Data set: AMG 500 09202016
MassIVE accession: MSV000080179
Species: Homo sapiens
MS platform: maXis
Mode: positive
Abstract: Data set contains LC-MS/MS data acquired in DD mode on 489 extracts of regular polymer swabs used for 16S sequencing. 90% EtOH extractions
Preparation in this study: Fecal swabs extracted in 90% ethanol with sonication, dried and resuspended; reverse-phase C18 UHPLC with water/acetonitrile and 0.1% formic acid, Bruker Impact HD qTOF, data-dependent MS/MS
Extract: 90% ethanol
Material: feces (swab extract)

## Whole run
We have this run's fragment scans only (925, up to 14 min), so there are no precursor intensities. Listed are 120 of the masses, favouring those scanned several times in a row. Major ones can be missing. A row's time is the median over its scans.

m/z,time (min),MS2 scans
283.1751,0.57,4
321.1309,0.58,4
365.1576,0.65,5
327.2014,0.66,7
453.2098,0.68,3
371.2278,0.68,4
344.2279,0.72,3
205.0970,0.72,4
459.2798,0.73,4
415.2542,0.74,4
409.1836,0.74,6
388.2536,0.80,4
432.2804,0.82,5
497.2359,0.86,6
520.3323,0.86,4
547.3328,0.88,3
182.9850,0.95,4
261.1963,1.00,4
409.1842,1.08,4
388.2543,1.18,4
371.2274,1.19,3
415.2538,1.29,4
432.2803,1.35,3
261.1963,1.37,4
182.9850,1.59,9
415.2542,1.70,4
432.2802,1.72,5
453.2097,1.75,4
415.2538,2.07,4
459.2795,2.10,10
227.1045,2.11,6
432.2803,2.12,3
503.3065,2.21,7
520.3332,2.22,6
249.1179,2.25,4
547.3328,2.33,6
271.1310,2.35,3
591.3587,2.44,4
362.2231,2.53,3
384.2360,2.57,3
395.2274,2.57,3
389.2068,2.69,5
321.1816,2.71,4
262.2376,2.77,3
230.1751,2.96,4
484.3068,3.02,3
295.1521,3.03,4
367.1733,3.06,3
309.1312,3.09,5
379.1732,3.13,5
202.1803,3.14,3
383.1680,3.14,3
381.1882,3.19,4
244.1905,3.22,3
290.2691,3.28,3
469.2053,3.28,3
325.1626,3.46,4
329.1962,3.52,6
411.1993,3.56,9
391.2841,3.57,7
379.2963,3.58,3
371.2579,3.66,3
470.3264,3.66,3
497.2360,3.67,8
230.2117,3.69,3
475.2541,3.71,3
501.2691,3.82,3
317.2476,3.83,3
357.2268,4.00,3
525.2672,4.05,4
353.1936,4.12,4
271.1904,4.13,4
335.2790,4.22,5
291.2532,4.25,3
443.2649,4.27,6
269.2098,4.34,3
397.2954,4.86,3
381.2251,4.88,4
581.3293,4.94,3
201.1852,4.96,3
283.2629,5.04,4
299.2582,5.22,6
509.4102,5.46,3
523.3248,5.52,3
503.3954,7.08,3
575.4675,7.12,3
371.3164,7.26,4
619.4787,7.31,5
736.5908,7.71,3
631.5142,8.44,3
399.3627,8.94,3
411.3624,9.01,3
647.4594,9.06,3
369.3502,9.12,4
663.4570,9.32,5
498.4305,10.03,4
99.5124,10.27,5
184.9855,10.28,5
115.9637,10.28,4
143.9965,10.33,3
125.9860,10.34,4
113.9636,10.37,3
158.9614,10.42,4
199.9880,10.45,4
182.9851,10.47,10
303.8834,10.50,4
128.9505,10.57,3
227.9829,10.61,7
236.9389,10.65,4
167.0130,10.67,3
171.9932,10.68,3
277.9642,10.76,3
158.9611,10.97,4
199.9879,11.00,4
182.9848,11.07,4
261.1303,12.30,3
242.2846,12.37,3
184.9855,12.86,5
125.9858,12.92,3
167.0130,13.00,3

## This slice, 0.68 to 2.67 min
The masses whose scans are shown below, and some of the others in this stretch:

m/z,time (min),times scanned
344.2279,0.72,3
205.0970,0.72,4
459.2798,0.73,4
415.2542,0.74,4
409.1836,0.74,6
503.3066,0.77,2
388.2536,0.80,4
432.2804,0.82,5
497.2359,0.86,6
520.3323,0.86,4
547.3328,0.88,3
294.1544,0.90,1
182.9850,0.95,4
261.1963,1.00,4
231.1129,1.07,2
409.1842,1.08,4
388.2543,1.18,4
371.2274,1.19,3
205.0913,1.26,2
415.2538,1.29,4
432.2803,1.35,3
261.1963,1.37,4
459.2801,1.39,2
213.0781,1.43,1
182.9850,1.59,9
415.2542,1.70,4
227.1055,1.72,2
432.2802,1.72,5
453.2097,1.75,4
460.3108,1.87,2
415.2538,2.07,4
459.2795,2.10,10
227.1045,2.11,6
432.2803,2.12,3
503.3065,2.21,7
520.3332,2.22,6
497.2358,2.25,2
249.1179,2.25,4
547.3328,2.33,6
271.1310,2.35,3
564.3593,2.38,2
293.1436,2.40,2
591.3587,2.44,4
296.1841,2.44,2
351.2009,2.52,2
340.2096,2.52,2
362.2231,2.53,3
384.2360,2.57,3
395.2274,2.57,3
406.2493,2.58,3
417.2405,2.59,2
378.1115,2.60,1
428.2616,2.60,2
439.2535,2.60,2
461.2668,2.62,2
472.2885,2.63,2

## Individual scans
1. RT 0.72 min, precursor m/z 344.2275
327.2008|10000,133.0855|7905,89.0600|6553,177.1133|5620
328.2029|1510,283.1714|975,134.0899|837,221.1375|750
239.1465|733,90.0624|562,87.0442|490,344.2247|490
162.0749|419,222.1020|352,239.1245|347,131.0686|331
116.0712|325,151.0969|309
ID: Composition C14H34NO8+; not identified further. Likely class: Organooxygen compounds.
Peak assignments:
- 344.2247: C14H34NO8+ (precursor)
- 327.2008: C14H31O8+ loss of NH3
- 177.1133: C11H15NO+•
- 162.0749: C6H12NO4+
- 133.0855: C6H13O3+
- 89.0600: C4H9O2+
- 87.0442: C4H7O2+

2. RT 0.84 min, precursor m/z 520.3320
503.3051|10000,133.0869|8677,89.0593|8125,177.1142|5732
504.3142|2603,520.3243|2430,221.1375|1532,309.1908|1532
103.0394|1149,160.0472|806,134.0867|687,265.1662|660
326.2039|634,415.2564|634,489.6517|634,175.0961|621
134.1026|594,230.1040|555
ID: Composition C22H50NO12+; not identified further. Likely class: Organooxygen compounds.
Peak assignments:
- 503.3051: C22H47O12+ loss of NH3
- 221.1375: C10H21O5+
- 177.1142: C11H15NO+•
- 175.0961: C8H15O4+
- 103.0394: C4H7O3+
- 89.0593: C4H9O2+

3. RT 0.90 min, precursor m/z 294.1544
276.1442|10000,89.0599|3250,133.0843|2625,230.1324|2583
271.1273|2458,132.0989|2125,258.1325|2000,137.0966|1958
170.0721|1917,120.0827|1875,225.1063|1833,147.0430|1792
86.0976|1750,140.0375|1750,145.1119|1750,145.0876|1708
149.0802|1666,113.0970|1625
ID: Composition C12H24NO7+; not identified further. This scan alone may not settle the call.

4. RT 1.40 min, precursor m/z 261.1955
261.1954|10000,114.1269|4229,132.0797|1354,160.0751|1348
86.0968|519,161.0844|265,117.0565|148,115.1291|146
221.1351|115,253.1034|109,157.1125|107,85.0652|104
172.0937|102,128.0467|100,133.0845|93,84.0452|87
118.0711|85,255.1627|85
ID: Tentatively Ropinirole, CCCN(CCC)CCc1cccc2c1CC(=O)N2 or a related isomer (C16H24N2O, [M+H]+). Likely class: Indoles and derivatives.
Peak assignments:
- 261.1954: C16H25N2O+ (precursor)
- 160.0751: C10H10NO+
- 132.0797: C9H10N+
- 114.1269: C7H16N+
- 86.0968: C5H12N+
Candidates for C16H24N2O [M+H]+, with the chance of each:
- Ropinirole, CCCN(CCC)CCc1cccc2c1CC(=O)N2: 0.47
- 3-[2-(dipropylamino)ethyl]-1,3a-dihydroindol-4-one, CCCN(CCC)CCC1=CNC2=CC=CC(=O)C12: 0.13
- something else: 0.40

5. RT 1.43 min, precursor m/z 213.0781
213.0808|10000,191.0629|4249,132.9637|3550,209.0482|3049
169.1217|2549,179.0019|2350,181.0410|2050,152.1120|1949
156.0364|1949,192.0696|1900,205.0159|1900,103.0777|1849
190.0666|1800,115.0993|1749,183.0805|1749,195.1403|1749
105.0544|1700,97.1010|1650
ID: Small ions: 105.0544 C4H9O3+, 97.1010 C7H13+. Formula: undetermined. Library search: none.

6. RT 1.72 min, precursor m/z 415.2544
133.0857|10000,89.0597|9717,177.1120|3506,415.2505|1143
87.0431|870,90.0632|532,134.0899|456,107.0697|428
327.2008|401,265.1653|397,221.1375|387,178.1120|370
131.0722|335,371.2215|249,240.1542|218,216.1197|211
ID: Level 2: Nonaethylene glycol | C18H38O10 | [M+H]+ | OCCOCCOCCOCCOCCOCCOCCOCCOCCO. Class: Organic oxygen compounds / Organooxygen compounds.
Peak assignments:
- 415.2505: C18H39O10+ (precursor)
- 327.2008: C14H31O8+ (piece *OCCOCCOCCOCCOCCOCCOCCO)
- 265.1653: C12H25O6+ (piece *CCOCCOCCOCCOCCOCCO)
- 221.1375: C10H21O5+ (piece *CCOCCOCCOCCOCCO)
- 177.1120: C8H17O4+ (piece *CCOCCOCCOCCO)
- 133.0857: C6H13O3+ (piece *CCOCCOCCO)
- 107.0697: C4H11O3+ (piece *OCCOCCO)
- 89.0597: C4H9O2+ (piece *CCOCCO)
- 87.0431: C4H7O2+

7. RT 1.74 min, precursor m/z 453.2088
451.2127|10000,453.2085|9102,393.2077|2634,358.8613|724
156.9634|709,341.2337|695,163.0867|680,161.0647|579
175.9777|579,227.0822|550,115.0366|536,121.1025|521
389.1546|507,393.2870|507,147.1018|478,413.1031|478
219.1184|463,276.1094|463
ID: Elutes with scan 6, and together they fit one molecule, C18H38O10, as [M+H]+ there and [M+K]+ here. That would make the ion C18H38KO10+.

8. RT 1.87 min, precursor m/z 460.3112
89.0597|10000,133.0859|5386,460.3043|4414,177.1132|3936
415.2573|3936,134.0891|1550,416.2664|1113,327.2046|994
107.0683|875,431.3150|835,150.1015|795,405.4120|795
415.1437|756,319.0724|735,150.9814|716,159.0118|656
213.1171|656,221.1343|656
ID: Ion formula probably C20H46NO10+. The call may need more than this one scan.
Peak assignments:
- 133.0859: C6H13O3+
- 89.0597: C4H9O2+

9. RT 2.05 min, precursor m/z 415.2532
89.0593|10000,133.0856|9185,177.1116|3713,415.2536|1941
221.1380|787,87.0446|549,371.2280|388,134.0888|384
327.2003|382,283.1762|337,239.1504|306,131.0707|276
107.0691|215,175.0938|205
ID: Composition C18H39O10+; not identified further. Likely class: Organooxygen compounds. Possibly formed in the source.
Peak assignments:
- 221.1380: C10H21O5+
- 177.1116: C8H17O4+
- 133.0856: C6H13O3+
- 89.0593: C4H9O2+
- 87.0446: C4H7O2+

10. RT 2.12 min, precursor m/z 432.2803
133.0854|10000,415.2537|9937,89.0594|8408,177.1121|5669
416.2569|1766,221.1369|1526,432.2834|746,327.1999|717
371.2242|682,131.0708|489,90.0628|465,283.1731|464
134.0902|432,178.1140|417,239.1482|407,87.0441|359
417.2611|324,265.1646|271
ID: [M+NH4]+ of C18H38O10, probably Nonaethylene glycol, OCCOCCOCCOCCOCCOCCOCCOCCOCCO. Likely class: Organooxygen compounds.
Peak assignments:
- 432.2834: C18H42NO10+ (precursor)
- 415.2537: C18H39O10+ loss of NH3
- 327.1999: C14H31O8+ (piece *OCCOCCOCCOCCOCCOCCOCCO)
- 283.1731: C12H27O7+ (piece *OCCOCCOCCOCCOCCOCCO)
- 239.1482: C10H23O6+ (piece *OCCOCCOCCOCCOCCO)
- 221.1369: C10H21O5+ (piece *CCOCCOCCOCCOCCO)
- 177.1121: C8H17O4+ (piece *CCOCCOCCOCCO)
- 133.0854: C6H13O3+ (piece *CCOCCOCCO)
- 131.0708: C6H11O3+
- 89.0594: C4H9O2+ (piece *CCOCCO)
Candidates for C18H38O10 [M+NH4]+, with the chance of each:
- Nonaethylene glycol, OCCOCCOCCOCCOCCOCCOCCOCCOCCO: 0.86
- something else: 0.14

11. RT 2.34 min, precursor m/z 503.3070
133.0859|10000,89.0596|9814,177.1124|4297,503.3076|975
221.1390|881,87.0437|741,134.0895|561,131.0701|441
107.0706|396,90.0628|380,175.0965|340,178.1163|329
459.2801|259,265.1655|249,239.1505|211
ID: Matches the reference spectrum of undecaethylene glycol. Formula C22H46O12, ion [M+H]+, structure OCCOCCOCCOCCOCCOCCOCCOCCOCCOCCOCCO. Class: Organic oxygen compounds / Organooxygen compounds.
Peak assignments:
- 503.3076: C22H47O12+ (precursor)
- 265.1655: C12H25O6+ (piece *CCOCCOCCOCCOCCOCCO)
- 221.1390: C10H21O5+ (piece *CCOCCOCCOCCOCCO)
- 177.1124: C8H17O4+ (piece *CCOCCOCCOCCO)
- 175.0965: C8H15O4+
- 133.0859: C6H13O3+ (piece *CCOCCOCCO)
- 131.0701: C6H11O3+
- 107.0706: C4H11O3+ (piece *OCCOCCO)
- 89.0596: C4H9O2+ (piece *CCOCCO)
- 87.0437: C4H7O2+

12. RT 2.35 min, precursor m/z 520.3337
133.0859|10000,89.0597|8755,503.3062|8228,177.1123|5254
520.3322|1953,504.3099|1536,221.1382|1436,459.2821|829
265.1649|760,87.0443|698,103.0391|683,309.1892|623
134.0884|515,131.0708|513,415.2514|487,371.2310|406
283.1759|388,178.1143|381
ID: Elutes with scan 11, and the two masses fit one molecule, C22H46O12, as [M+H]+ there and [M+NH4]+ here. Level 3: C22H46O12 | [M+NH4]+ | undecaethylene glycol or isomer | OCCOCCOCCOCCOCCOCCOCCOCCOCCOCCOCCO. Compound class: Organic oxygen compounds > Organooxygen compounds.
Peak assignments:
- 520.3322: C22H50NO12+ (precursor)
- 503.3062: C22H47O12+ loss of NH3
- 221.1382: C10H21O5+
- 177.1123: C8H17O4+
- 133.0859: C6H13O3+
- 131.0708: C6H11O3+
- 89.0597: C4H9O2+
- 87.0443: C4H7O2+

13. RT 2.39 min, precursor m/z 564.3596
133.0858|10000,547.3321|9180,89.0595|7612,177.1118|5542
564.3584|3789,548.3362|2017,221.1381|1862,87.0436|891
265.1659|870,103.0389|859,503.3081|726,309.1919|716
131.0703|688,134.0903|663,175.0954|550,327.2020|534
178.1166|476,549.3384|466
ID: Level 3: C24H50O13 | [M+NH4]+ | dodecaethylene glycol or isomer | OCCOCCOCCOCCOCCOCCOCCOCCOCCOCCOCCOCCO. Class: Organic oxygen compounds > Organooxygen compounds.
Peak assignments:
- 564.3584: C24H54NO13+ (precursor)
- 547.3321: C24H51O13+ loss of NH3
- 309.1919: C14H29O7+
- 221.1381: C10H21O5+
- 177.1118: C8H17O4+
- 175.0954: C8H15O4+
- 133.0858: C6H13O3+
- 131.0703: C6H11O3+
- 89.0595: C4H9O2+
- 87.0436: C4H7O2+

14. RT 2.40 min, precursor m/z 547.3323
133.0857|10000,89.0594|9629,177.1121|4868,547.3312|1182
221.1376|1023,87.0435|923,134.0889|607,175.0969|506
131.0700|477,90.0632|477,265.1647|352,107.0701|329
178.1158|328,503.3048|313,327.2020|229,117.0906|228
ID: Elutes with scan 13, and the two masses fit one molecule, C24H50O13, as [M+NH4]+ there and [M+H]+ here. That would make the ion C24H51O13+.
Peak assignments:
- 547.3312: C24H51O13+ (precursor)
- 221.1376: C10H21O5+
- 177.1121: C8H17O4+
- 175.0969: C8H15O4+
- 133.0857: C6H13O3+
- 131.0700: C6H11O3+
- 89.0594: C4H9O2+
- 87.0435: C4H7O2+

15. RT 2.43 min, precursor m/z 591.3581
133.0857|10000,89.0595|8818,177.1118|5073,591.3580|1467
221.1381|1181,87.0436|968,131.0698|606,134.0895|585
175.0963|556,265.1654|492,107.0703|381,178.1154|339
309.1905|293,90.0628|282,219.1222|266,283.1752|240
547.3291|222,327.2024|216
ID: Level 2: HO-PEG13-OH | C26H54O14 | [M+H]+ | OCCOCCOCCOCCOCCOCCOCCOCCOCCOCCOCCOCCOCCO.
Peak assignments:
- 591.3580: C26H55O14+ (precursor)
- 265.1654: C12H25O6+ (piece *CCOCCOCCOCCOCCOCCO)
- 221.1381: C10H21O5+ (piece *CCOCCOCCOCCOCCO)
- 177.1118: C8H17O4+ (piece *CCOCCOCCOCCO)
- 175.0963: C8H15O4+
- 133.0857: C6H13O3+ (piece *CCOCCOCCO)
- 131.0698: C6H11O3+
- 89.0595: C4H9O2+ (piece *CCOCCO)
- 87.0436: C4H7O2+

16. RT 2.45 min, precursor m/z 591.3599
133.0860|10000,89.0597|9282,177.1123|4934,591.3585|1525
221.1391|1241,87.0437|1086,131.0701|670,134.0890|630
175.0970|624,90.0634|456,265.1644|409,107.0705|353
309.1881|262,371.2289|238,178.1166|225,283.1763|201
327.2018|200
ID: [M+H]+ of HO-PEG13-OH (C26H54O14); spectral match. OCCOCCOCCOCCOCCOCCOCCOCCOCCOCCOCCOCCOCCO.
Peak assignments:
- 591.3585: C26H55O14+ (precursor)
- 265.1644: C12H25O6+ (piece *CCOCCOCCOCCOCCOCCO)
- 221.1391: C10H21O5+ (piece *CCOCCOCCOCCOCCO)
- 177.1123: C8H17O4+ (piece *CCOCCOCCOCCO)
- 175.0970: C8H15O4+
- 133.0860: C6H13O3+ (piece *CCOCCOCCO)
- 131.0701: C6H11O3+
- 89.0597: C4H9O2+ (piece *CCOCCO)
- 87.0437: C4H7O2+

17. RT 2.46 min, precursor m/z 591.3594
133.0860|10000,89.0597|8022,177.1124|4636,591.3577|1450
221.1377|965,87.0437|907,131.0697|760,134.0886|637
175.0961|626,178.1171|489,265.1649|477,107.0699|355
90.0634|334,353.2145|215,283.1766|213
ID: [M+H]+ of HO-PEG13-OH (C26H54O14); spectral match. OCCOCCOCCOCCOCCOCCOCCOCCOCCOCCOCCOCCOCCO.
Peak assignments:
- 591.3577: C26H55O14+ (precursor)
- 265.1649: C12H25O6+ (piece *CCOCCOCCOCCOCCOCCO)
- 221.1377: C10H21O5+ (piece *CCOCCOCCOCCOCCO)
- 177.1124: C8H17O4+ (piece *CCOCCOCCOCCO)
- 175.0961: C8H15O4+
- 133.0860: C6H13O3+ (piece *CCOCCOCCO)
- 131.0697: C6H11O3+
- 89.0597: C4H9O2+ (piece *CCOCCO)
- 87.0437: C4H7O2+

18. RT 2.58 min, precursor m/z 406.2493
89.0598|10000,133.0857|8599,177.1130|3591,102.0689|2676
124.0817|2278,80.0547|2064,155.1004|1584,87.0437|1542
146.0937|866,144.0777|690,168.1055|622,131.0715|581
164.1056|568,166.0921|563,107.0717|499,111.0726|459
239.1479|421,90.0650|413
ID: Small ions: 89.0598 C4H9O2+, 87.0437 C4H7O2+. Often a marker: 89.0598 (polyethylene glycol unit); isomers are possible. Formula: undetermined. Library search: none.

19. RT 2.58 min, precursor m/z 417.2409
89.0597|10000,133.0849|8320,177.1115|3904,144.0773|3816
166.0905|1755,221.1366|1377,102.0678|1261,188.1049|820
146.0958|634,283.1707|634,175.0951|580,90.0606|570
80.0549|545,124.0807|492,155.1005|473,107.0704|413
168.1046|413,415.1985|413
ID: Reads as magnesium adduct ion (MgC13H37N4O9+).

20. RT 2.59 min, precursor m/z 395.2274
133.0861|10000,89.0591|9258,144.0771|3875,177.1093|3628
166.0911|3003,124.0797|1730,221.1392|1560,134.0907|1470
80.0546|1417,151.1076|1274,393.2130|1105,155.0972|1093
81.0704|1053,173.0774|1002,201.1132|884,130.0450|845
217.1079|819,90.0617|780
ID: Ion formula probably C18H35O9+. This scan alone may not settle the call.
Peak assignments:
- 221.1392: C10H21O5+
- 217.1079: C10H17O5+
- 133.0861: C6H13O3+
- 89.0591: C4H9O2+
- 81.0704: C6H9+

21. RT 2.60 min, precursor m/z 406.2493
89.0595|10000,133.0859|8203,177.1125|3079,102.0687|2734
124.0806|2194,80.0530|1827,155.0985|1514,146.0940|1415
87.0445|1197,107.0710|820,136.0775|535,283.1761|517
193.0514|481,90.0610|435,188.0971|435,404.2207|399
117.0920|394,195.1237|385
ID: Small ions: 133.0859 C6H13O3+, 107.0710 C4H11O3+, 89.0595 C4H9O2+, 87.0445 C4H7O2+. Often a marker: 133.0859 (polyethylene glycol unit), 89.0595 (polyethylene glycol unit); isomers are possible. Formula: undetermined. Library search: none.

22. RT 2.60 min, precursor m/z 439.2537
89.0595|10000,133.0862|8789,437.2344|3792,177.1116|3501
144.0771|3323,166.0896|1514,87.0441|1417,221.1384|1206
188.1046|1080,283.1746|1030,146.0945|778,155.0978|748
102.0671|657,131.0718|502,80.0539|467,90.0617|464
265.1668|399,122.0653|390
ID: Formula candidates: C20H39O10+ 0.51. Top candidate: [M+H]+ of C20H38O10. If C20H39O10+: fragment formulas: 283.1746 C12H27O7+, 221.1384 C10H21O5+, 177.1116 C8H17O4+, 133.0862 C6H13O3+, 89.0595 C4H9O2+, 87.0441 C4H7O2+. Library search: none.

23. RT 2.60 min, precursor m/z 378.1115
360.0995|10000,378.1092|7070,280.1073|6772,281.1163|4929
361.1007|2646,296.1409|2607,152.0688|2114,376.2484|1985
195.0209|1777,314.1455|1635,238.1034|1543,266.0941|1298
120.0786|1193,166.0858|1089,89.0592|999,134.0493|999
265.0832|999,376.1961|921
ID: Ion formula probably C17H20N3O5S+.
Peak assignments:
- 378.1092: C17H20N3O5S+ (precursor)
- 360.0995: C17H18N3O4S+ loss of H2O
- 281.1163: C16H15N3O2+•
- 280.1073: C16H14N3O2+
- 266.0941: C12H16N3O2S+
- 195.0209: C8H7N2O2S+
- 166.0858: C9H12NO2+
Candidates for C17H19N3O5S [M+H]+, with the chance of each:
- COc1ccc2nc(S(=O)(=O)Cc3ncc(CO)c(OC)c3C)[nH]c2c1: 0.48
- something else: 0.52

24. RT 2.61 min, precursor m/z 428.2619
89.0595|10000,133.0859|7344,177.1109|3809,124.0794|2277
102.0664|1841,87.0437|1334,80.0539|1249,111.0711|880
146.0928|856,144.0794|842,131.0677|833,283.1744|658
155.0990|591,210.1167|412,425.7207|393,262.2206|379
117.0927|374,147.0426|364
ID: Small ions: 89.0595 C4H9O2+, 87.0437 C4H7O2+. Often a marker: 89.0595 (polyethylene glycol unit); isomers are possible. Formula: undetermined. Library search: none.

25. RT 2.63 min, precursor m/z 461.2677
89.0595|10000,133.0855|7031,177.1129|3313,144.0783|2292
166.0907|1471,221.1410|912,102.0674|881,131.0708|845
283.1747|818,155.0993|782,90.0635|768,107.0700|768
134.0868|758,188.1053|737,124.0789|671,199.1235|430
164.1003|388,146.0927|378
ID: Small ions: 131.0708 C6H11O3+, 107.0700 C4H11O3+, 89.0595 C4H9O2+. Often a marker: 89.0595 (polyethylene glycol unit); isomers are possible. Formula: undetermined. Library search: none.

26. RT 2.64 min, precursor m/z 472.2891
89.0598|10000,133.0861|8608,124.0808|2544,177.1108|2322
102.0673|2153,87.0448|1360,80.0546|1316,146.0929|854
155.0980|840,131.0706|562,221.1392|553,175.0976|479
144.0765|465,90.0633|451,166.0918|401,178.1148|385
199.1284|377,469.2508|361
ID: Small ions: 133.0861 C6H13O3+, 131.0706 C6H11O3+, 89.0598 C4H9O2+, 87.0448 C4H7O2+. Often a marker: 133.0861 (polyethylene glycol unit), 89.0598 (polyethylene glycol unit); isomers are possible. Formula: undetermined. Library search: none.

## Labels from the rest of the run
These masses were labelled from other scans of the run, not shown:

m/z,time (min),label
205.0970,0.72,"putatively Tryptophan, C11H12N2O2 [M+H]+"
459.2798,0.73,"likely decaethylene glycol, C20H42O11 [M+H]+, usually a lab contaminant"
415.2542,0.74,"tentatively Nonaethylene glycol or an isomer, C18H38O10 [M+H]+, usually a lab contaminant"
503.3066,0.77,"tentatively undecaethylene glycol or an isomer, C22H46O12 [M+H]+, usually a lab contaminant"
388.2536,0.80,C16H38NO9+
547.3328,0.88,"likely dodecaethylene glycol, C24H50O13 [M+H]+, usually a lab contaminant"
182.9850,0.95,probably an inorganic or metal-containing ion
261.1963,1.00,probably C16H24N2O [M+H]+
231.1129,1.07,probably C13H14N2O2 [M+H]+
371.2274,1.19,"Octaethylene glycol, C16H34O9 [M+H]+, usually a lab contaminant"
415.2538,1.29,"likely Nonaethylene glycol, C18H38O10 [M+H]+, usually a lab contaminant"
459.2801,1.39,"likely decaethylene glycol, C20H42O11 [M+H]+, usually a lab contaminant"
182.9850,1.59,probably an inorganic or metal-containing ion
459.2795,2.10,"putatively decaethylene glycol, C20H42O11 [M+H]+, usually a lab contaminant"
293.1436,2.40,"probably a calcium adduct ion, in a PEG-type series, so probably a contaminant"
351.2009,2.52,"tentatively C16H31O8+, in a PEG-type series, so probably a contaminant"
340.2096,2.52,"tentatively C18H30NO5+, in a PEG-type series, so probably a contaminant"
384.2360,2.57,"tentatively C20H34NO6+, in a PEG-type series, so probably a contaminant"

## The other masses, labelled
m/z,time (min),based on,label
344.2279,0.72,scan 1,C14H34NO8+
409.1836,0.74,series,"likely a PEG-type polymer or detergent, in a series 44.026 Da apart in neutral mass"
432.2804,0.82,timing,"probably [M+NH4]+ of the molecule that gives 415.2542 (tentatively Nonaethylene glycol or an isomer), usually a lab contaminant"
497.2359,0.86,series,"likely a PEG-type polymer or detergent, in a series 44.026 Da apart in neutral mass"
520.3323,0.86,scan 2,C22H50NO12+
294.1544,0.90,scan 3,probably C12H24NO7+
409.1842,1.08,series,"likely a PEG-type polymer or detergent, in a series 44.026 Da apart in neutral mass"
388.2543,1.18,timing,"probably [M+NH4]+ of the molecule that gives 371.2274 (Octaethylene glycol), usually a lab contaminant"
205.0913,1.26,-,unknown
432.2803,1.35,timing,"probably [M+NH4]+ of the molecule that gives 415.2538 (likely Nonaethylene glycol), usually a lab contaminant"
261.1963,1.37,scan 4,"tentatively Ropinirole or an isomer, C16H24N2O [M+H]+"
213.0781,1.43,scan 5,unknown
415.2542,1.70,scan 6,"putatively Nonaethylene glycol, C18H38O10 [M+H]+, usually a lab contaminant"
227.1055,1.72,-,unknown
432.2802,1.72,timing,"probably [M+NH4]+ of the molecule that gives 415.2542 (putatively Nonaethylene glycol), usually a lab contaminant"
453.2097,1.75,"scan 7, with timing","probably [M+K]+ of the molecule that gives 415.2542 (putatively Nonaethylene glycol), usually a lab contaminant"
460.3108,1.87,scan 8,tentatively C20H46NO10+
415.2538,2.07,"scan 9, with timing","probably [M+H]+ of the molecule that gives 432.2803 (likely Nonaethylene glycol), usually a lab contaminant"
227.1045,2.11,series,"likely a PEG-type polymer or detergent, in a series 44.026 Da apart in neutral mass"
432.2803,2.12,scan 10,"likely Nonaethylene glycol, C18H38O10 [M+NH4]+, usually a lab contaminant"
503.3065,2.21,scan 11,"putatively undecaethylene glycol, C22H46O12 [M+H]+, usually a lab contaminant"
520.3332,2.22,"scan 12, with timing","probably [M+NH4]+ of the molecule that gives 503.3065 (putatively undecaethylene glycol), usually a lab contaminant"
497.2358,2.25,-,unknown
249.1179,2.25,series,"likely a PEG-type polymer or detergent, in a series 44.026 Da apart in neutral mass"
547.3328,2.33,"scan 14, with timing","probably [M+H]+ of the molecule that gives 564.3593 (tentatively dodecaethylene glycol or an isomer), usually a lab contaminant"
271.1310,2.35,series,"likely a PEG-type polymer or detergent, in a series 44.026 Da apart in neutral mass"
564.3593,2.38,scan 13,"tentatively dodecaethylene glycol or an isomer, C24H50O13 [M+NH4]+, usually a lab contaminant"
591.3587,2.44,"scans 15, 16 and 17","putatively HO-PEG13-OH, C26H54O14 [M+H]+, usually a lab contaminant"
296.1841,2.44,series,"likely a PEG-type polymer or detergent, in a series 44.026 Da apart in neutral mass"
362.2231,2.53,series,"likely a PEG-type polymer or detergent, in a series 44.026 Da apart in neutral mass"
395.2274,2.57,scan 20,"tentatively C18H35O9+, in a PEG-type series, so probably a contaminant"
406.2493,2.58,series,"likely a PEG-type polymer or detergent, in a series 44.026 Da apart in neutral mass"
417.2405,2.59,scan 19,"probably a magnesium adduct ion, in a PEG-type series, so probably a contaminant"
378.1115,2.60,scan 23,tentatively C17H20N3O5S+
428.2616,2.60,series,"likely a PEG-type polymer or detergent, in a series 44.026 Da apart in neutral mass"
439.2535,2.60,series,"likely a PEG-type polymer or detergent, in a series 44.026 Da apart in neutral mass"
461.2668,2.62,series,"likely a PEG-type polymer or detergent, in a series 44.026 Da apart in neutral mass"
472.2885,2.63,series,"likely a PEG-type polymer or detergent, in a series 44.026 Da apart in neutral mass"

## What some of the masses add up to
- At 0.74 min, 2 masses probably come from one molecule, tentatively Nonaethylene glycol or an isomer (C18H38O10), usually a lab contaminant: 415.2542 [M+H]+ and 432.2804 [M+NH4]+.
- At 1.19 min, 2 masses probably come from one molecule, Octaethylene glycol (C16H34O9), usually a lab contaminant: 371.2274 [M+H]+ and 388.2543 [M+NH4]+.
- At 1.29 min, 2 masses probably come from one molecule, likely Nonaethylene glycol (C18H38O10), usually a lab contaminant: 415.2538 [M+H]+ and 432.2803 [M+NH4]+.
- At 1.70 min, 3 masses probably come from one molecule, putatively Nonaethylene glycol (C18H38O10), usually a lab contaminant: 415.2542 [M+H]+, 432.2802 [M+NH4]+ and 453.2097 [M+K]+.
- At 2.12 min, 2 masses probably come from one molecule, likely Nonaethylene glycol (C18H38O10), usually a lab contaminant: 432.2803 [M+NH4]+ and 415.2538 [M+H]+.
- At 2.21 min, 2 masses probably come from one molecule, putatively undecaethylene glycol (C22H46O12), usually a lab contaminant: 503.3065 [M+H]+ and 520.3332 [M+NH4]+.
- At 2.38 min, 2 masses probably come from one molecule, tentatively dodecaethylene glycol or an isomer (C24H50O13), usually a lab contaminant: 564.3593 [M+NH4]+ and 547.3328 [M+H]+.